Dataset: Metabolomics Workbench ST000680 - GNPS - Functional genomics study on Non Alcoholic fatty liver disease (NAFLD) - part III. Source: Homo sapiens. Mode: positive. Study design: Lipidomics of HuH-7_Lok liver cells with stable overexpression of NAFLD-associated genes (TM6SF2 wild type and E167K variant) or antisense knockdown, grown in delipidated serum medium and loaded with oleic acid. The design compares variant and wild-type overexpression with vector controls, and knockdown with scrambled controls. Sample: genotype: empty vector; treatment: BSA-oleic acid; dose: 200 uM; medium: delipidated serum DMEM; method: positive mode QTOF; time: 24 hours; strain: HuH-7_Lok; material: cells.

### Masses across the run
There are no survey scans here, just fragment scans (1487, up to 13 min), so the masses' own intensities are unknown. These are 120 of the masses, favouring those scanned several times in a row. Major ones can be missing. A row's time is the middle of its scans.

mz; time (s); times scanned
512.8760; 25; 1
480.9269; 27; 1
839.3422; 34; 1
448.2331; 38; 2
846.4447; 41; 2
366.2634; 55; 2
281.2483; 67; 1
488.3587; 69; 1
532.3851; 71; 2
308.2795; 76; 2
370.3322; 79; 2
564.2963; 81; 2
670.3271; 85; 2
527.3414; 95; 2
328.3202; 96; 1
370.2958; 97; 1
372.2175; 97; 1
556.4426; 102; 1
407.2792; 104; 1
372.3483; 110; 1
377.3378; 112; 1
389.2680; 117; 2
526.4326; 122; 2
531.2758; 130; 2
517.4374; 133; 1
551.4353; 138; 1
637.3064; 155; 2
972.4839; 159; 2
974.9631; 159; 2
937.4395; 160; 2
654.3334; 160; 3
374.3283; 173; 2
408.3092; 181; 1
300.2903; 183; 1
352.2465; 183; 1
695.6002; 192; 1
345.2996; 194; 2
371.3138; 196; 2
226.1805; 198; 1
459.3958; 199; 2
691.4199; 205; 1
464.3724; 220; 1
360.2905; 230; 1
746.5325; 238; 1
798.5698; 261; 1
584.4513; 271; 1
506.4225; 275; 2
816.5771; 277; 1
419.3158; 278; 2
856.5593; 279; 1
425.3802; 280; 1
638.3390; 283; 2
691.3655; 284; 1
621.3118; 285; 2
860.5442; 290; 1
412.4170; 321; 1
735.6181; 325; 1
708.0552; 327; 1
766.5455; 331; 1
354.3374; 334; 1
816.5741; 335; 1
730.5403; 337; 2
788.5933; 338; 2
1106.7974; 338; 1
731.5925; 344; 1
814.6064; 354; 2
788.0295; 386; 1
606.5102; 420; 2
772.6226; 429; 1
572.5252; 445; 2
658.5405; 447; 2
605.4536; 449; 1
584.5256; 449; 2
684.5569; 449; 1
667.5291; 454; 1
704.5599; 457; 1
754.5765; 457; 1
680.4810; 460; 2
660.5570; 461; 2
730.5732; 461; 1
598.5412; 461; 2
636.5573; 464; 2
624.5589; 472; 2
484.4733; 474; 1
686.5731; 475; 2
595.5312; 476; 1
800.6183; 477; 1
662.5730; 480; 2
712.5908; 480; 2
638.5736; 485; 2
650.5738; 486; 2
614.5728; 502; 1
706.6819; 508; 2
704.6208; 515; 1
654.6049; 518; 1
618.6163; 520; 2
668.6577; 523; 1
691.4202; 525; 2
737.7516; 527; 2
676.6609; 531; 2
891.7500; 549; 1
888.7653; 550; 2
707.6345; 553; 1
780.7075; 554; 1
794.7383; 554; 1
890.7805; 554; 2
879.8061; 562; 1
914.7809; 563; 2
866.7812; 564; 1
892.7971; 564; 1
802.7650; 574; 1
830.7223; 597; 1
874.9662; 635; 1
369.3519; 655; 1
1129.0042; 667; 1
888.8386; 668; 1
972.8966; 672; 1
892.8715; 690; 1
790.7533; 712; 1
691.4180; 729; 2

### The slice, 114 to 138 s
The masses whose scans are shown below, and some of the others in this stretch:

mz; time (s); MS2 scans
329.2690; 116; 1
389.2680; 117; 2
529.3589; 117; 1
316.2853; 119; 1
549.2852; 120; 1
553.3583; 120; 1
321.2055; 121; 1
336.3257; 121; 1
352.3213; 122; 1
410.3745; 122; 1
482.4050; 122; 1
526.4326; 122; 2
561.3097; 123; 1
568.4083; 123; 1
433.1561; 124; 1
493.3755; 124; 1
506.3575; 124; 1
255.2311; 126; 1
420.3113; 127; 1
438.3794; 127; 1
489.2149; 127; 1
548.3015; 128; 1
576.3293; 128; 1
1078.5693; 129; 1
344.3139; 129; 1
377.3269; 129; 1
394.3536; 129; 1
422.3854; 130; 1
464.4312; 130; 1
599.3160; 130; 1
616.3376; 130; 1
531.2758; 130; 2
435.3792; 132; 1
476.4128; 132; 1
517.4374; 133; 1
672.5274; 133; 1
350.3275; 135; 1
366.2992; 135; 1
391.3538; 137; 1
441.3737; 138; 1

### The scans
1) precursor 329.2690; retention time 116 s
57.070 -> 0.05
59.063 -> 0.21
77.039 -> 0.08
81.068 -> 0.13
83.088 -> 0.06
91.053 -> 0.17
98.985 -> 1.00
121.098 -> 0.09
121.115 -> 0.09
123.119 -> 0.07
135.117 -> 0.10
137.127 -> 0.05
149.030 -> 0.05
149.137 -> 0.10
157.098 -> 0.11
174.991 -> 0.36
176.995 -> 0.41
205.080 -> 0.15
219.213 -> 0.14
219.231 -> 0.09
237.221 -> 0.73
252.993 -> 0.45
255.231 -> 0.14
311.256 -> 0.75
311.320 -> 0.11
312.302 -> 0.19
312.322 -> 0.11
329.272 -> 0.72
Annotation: Low-mass fragments fit 77.039 C6H5+. No confident formula. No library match.

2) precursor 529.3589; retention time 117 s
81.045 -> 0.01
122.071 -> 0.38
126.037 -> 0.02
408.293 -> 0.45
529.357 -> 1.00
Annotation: Ion C30H49N4O2S+, likely [M]+ of C30H49N4O2S; structure open. Estimated probability 0.88. Class: Diazines.
Peaks: 122.071: C6H8N3+; 126.037: C6H8NS+; 408.293: C24H42NO2S+ loss of C6H7N3; 529.357: C30H49N4O2S+ precursor
Ranked candidates for C30H49N4O2S [M]+: CCCCCCCCC=CCCCCCCCC(=O)OCCc1sc[n+](Cc2cnc(C)nc2N)c1C (in silico) (0.14); other (0.86)

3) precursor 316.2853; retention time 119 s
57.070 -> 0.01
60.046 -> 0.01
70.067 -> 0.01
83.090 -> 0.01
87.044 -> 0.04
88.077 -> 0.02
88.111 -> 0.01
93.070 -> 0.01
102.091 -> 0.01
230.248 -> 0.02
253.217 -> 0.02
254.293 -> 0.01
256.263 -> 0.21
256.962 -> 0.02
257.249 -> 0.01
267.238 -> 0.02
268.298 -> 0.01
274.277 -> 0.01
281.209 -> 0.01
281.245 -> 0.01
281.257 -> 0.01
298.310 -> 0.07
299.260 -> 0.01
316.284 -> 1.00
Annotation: Tentative composition C18H38NO3+. This ion alone may not settle the call. Estimated probability 0.72.
Peaks: 87.044: C4H7O2+; 102.091: C5H12NO+; 230.248: C14H32NO+ loss of C4H6O2; 253.217: C16H29O2+; 256.263: C16H34NO+ loss of C2H4O2; 257.249: C16H33O2+ loss of C2H5NO; 316.284: C18H38NO3+ precursor

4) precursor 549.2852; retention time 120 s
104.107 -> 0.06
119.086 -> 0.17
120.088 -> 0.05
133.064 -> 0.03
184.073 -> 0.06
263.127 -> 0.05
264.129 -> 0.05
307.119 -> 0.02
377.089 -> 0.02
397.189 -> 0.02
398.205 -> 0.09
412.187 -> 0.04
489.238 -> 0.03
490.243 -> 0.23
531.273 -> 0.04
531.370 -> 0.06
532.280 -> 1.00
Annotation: Low-mass fragments fit 119.086 C9H11+, 104.107 C5H14NO+. No confident formula. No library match.

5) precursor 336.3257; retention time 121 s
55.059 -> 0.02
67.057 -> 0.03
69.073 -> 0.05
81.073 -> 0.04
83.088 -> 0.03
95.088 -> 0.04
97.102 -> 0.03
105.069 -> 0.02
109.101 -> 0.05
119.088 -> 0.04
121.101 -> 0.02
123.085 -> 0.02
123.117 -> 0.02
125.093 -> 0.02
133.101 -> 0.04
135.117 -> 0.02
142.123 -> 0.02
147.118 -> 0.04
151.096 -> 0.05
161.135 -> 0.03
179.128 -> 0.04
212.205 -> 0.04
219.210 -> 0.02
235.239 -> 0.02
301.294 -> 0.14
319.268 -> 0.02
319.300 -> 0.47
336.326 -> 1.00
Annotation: Ion formula C22H42NO+; adduct and structure open. Estimated probability 0.98.
Peaks: 97.102: C7H13+; 109.101: C8H13+; 123.117: C9H15+; 133.101: C10H13+; 135.117: C10H15+; 142.123: C8H16NO+ loss of C14H26; 219.210: C16H27+ loss of C6H15NO; 319.300: C22H39O+ loss of NH3; 336.326: C22H42NO+ precursor

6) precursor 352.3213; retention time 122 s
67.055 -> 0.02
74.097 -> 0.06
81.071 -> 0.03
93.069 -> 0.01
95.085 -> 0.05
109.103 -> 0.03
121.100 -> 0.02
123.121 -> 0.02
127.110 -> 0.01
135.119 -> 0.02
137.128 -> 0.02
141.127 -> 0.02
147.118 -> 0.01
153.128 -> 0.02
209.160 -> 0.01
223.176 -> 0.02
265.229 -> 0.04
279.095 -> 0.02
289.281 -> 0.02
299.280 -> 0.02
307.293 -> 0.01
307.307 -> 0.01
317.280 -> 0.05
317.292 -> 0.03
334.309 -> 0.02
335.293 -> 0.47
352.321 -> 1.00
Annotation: Ion formula C22H42NO2+; adduct and structure open. A better scan would help confirm this. Estimated probability 0.97.
Peaks: 74.097: C4H12N+; 95.085: C7H11+; 141.127: C9H17O+; 334.309: C22H40NO+ loss of H2O; 335.293: C22H39O2+ loss of NH3; 352.321: C22H42NO2+ precursor

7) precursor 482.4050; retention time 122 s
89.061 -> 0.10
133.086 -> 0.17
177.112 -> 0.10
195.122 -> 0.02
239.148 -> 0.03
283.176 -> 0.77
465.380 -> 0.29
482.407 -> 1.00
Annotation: Ion C25H56NO7+, likely [M+NH4]+ of C25H52O7; structure open. Estimated probability 0.94. Class: Organooxygen compounds.
Peaks: 239.148: C10H23O6+; 283.176: C12H27O7+ loss of C13H29N; 465.380: C25H53O7+ loss of NH3; 482.407: C25H56NO7+ precursor
Ranked candidates for C25H52O7 [M+NH4]+: CCCCCCCCCCCCCOCCOCCOCCOCCOCCOCCO (0.22); CCCCCCCCCCCC(C)OCCOCCOCCOCCOCCOCCO (in silico) (0.10); other (0.68)

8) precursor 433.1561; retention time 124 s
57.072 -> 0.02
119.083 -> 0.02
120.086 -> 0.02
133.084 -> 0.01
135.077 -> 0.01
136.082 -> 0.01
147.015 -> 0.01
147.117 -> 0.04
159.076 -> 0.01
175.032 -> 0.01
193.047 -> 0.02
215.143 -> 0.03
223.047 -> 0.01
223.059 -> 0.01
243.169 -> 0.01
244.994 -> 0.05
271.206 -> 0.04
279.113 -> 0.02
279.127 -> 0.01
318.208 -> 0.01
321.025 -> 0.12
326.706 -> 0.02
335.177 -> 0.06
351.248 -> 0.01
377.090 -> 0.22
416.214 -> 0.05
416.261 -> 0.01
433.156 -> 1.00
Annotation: Mass differences fit H3PO4 to 335.177. Low-mass fragments fit 147.117 C11H15+. No confident formula. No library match.

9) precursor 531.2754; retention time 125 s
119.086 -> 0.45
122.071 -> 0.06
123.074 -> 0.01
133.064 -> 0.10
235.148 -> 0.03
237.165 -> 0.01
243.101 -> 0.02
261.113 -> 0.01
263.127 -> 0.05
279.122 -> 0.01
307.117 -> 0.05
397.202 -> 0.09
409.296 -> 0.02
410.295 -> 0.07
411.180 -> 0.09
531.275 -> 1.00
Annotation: Tentative composition C33H39O6+. This ion alone may not settle the call. Estimated probability 0.84.
Peaks: 119.086: C9H11+; 133.064: C9H9O+; 235.148: C18H19+; 243.101: C15H15O3+; 263.127: C15H19O4+; 307.117: C16H19O6+; 397.202: C24H29O5+ loss of C9H10O; 411.180: C24H27O6+ loss of C9H12; 531.275: C33H39O6+ precursor

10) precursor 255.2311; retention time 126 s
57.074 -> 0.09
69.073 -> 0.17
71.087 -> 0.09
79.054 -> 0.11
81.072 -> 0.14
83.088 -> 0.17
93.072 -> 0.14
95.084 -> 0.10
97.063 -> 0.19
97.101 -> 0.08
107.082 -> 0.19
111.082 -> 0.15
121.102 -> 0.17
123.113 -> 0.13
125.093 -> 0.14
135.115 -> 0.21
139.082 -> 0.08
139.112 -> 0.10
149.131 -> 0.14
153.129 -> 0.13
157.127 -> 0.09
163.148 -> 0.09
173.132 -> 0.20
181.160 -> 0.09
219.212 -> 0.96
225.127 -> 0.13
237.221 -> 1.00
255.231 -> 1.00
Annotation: Ion formula C16H31O2+; adduct and structure open.

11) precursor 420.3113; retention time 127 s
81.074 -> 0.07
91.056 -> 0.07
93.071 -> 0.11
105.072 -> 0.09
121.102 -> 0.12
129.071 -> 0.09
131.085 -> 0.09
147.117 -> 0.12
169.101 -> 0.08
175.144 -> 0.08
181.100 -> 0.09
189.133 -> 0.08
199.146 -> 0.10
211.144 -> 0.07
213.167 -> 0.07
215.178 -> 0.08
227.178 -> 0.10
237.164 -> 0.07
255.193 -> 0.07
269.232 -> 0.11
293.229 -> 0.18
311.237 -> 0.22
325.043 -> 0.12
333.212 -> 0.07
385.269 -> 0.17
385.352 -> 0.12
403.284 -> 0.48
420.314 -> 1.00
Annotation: Tentative composition C25H42NO4+.

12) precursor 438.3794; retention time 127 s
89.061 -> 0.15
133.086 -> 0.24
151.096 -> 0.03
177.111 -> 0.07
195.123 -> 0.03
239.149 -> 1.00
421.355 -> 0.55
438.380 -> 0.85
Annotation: Ion C23H52NO6+, likely [M+NH4]+ of C23H48O6; structure open. Estimated probability 0.98.
Peaks: 239.149: C10H23O6+ loss of C13H29N; 421.355: C23H49O6+ loss of NH3; 438.380: C23H52NO6+ precursor
Ranked candidates for C23H48O6 [M+NH4]+: 2-[2-[2-[2-(2-tridecoxyethoxy)ethoxy]ethoxy]ethoxy]ethanol, CCCCCCCCCCCCCOCCOCCOCCOCCOCCO (0.20); CCCCCCCCCCCC(C)OCCOCCOCCOCCOCCO (in silico) (0.08); CC(C)CC(C)CCCC(C)CCOCCOCCOCCOCCOCCO (0.03); other (0.69)

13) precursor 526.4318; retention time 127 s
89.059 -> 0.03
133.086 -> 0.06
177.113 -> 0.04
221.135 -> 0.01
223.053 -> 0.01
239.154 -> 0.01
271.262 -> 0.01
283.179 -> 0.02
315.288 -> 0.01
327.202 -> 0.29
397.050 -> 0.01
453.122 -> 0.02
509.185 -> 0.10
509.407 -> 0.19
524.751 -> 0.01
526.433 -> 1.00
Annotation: Ion C27H60NO8+, likely [M+NH4]+ of C27H56O8; structure open. Estimated probability 0.92. Class: Organooxygen compounds.
Peaks: 271.262: C17H35O2+; 327.202: C14H31O8+ loss of C13H29N; 509.407: C27H57O8+ loss of NH3; 526.433: C27H60NO8+ precursor

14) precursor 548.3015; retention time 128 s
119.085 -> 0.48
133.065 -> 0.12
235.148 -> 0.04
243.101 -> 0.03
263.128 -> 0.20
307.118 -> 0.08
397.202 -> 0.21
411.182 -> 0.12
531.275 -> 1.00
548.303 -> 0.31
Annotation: Ion C33H42NO6+, likely [M+NH4]+ of C33H38O6; structure open. Estimated probability 0.90.
Peaks: 119.085: C9H11+; 133.065: C9H9O+; 235.148: C18H19+; 263.128: C15H19O4+; 307.118: C16H19O6+; 397.202: C24H29O5+ loss of C9H13NO; 411.182: C24H27O6+ loss of C9H15N; 531.275: C33H39O6+ loss of NH3; 548.303: C33H42NO6+ precursor

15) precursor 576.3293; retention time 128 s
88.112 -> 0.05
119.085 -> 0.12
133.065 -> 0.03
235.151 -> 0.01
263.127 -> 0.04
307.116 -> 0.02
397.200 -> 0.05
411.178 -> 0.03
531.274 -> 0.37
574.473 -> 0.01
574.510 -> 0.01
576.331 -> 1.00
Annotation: Low-mass fragments fit 119.085 C9H11+, 88.112 C5H14N+. Tentative formulas, best first: C28H51NO9P+ 0.41. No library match.

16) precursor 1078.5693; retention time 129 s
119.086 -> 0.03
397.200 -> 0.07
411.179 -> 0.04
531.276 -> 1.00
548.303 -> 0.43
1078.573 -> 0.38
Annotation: Elutes with scan 14, and together they fit one molecule, C33H38O6, as [M+NH4]+ there and [2M+NH4]+ here. That would make the ion C66H80NO12+.

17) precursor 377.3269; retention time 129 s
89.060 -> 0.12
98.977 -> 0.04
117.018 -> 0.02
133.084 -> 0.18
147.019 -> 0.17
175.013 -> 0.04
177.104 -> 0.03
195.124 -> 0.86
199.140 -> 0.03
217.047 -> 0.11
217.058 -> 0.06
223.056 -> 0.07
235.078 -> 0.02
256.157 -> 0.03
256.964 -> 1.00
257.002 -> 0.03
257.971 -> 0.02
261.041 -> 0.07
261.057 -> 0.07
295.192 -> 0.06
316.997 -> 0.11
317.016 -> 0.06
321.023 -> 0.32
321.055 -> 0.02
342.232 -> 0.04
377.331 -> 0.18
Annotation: Ion C21H45O5+, likely [M+H]+ of C21H44O5; structure open.

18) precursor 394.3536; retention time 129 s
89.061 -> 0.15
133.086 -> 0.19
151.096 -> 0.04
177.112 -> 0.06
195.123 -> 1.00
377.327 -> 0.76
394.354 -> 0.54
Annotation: Appears at about the same time as scan 17, and the two masses fit one molecule, C21H44O5, as [M+H]+ there and [M+NH4]+ here. That would make the ion C21H48NO5+.
Peaks: 195.123: C8H19O5+ loss of C13H29N; 377.327: C21H45O5+ loss of NH3; 394.354: C21H48NO5+ precursor
Ranked candidates for C21H44O5 [M+NH4]+: 2-[2-[2-(2-tridecoxyethoxy)ethoxy]ethoxy]ethanol, CCCCCCCCCCCCCOCCOCCOCCOCCO (0.26); 2-[2-[2-[2-(11-methyldodecoxy)ethoxy]ethoxy]ethoxy]ethanol, CC(C)CCCCCCCCCCOCCOCCOCCOCCO (0.03); other (0.71)

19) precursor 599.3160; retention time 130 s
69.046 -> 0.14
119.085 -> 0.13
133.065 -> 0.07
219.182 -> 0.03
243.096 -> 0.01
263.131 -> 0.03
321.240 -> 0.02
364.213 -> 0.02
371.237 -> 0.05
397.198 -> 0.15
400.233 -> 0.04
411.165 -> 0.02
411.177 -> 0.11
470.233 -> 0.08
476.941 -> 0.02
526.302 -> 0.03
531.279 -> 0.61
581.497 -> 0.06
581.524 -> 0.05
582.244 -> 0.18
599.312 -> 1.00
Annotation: Low-mass fragments fit 119.085 C9H11+, 69.046 C3H5N2+. No confident formula. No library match.

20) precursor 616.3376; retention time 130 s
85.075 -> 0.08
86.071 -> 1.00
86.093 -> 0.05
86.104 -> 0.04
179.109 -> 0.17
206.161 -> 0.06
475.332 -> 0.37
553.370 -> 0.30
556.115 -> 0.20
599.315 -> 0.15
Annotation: Low-mass fragments fit 86.071 C3H8N3+, 85.075 C4H9N2+. No confident formula. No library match.

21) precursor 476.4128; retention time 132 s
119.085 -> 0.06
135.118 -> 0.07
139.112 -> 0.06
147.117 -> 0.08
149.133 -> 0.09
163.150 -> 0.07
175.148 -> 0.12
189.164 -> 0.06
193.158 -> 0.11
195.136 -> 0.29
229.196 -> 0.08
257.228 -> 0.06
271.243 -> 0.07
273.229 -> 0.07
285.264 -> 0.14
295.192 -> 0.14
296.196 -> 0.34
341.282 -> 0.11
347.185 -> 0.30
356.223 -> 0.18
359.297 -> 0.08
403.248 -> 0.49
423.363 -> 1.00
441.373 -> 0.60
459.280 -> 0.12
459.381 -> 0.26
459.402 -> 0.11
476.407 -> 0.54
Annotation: Tentative composition C30H54NO3+. This spectrum alone may not be enough to confirm it. Estimated probability 0.57.
Peaks: 119.085: C9H11+; 139.112: C9H15O+; 147.117: C11H15+; 149.133: C11H17+; 175.148: C13H19+; 189.164: C14H21+; 193.158: C13H21O+; 271.243: C20H31+; 423.363: C30H47O+ loss of 2 H2O + NH3; 441.373: C30H49O2+ loss of H2O + NH3; 459.381: C30H51O3+ loss of NH3; 476.407: C30H54NO3+ precursor

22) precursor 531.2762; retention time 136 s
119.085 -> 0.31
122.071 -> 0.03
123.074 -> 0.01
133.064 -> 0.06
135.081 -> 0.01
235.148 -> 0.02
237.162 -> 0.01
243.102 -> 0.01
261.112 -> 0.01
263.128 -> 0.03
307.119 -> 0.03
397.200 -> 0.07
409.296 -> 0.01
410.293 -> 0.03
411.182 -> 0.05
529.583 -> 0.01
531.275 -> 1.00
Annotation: Appears at about the same time as scan 14, and together they fit one molecule, C33H38O6, as [M+NH4]+ there and [M+H]+ here. Without that clue: Low-mass fragments fit 122.071 C6H8N3+, 119.085 C9H11+. Tentative formulas, best first: C29H40KN4O3+ 0.41. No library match.

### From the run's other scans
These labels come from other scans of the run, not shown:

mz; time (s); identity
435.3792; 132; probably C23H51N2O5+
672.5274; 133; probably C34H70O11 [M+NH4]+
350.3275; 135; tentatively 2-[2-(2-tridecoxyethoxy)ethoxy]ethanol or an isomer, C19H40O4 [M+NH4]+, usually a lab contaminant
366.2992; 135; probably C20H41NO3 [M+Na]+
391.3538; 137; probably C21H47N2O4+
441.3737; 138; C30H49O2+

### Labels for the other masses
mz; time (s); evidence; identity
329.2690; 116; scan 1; unassigned
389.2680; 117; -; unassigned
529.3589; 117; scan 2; probably C30H49N4O2S [M]+
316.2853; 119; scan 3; tentatively C18H38NO3+
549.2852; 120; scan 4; unassigned
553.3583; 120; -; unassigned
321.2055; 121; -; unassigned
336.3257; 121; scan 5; C22H42NO+
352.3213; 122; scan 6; probably C22H42NO2+
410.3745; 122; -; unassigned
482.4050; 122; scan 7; probably C25H52O7 [M+NH4]+, in a PEG-type series, so probably a contaminant
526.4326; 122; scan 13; probably C27H56O8 [M+NH4]+, in a PEG-type series, so probably a contaminant
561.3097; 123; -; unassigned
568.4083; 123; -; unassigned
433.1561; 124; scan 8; unassigned
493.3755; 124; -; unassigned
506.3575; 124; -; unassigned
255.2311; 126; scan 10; probably C16H31O2+
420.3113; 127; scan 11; tentatively C25H42NO4+
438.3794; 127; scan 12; probably C23H48O6 [M+NH4]+, in a PEG-type series, so probably a contaminant
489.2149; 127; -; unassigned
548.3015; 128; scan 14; probably C33H38O6 [M+NH4]+
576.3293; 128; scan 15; unassigned
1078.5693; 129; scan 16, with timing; probably [2M+NH4]+ of the molecule that gives 548.3015 (C33H38O6)
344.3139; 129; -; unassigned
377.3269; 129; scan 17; probably C21H44O5 [M+H]+
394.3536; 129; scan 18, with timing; probably [M+NH4]+ of the molecule that gives 377.3269 (C21H44O5)
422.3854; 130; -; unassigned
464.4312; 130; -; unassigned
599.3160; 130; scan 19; unassigned
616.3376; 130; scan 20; unassigned
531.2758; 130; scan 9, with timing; probably [M+H]+ of the molecule that gives 548.3015 (C33H38O6)
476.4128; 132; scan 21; tentatively C30H54NO3+
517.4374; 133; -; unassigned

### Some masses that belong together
- At 128 s, 3 masses probably come from one molecule, C33H38O6: 548.3015 [M+NH4]+, 531.2758 [M+H]+ and 1078.5693 [2M+NH4]+.
- At 129 s, 2 masses probably come from one molecule, C21H44O5: 377.3269 [M+H]+ and 394.3536 [M+NH4]+.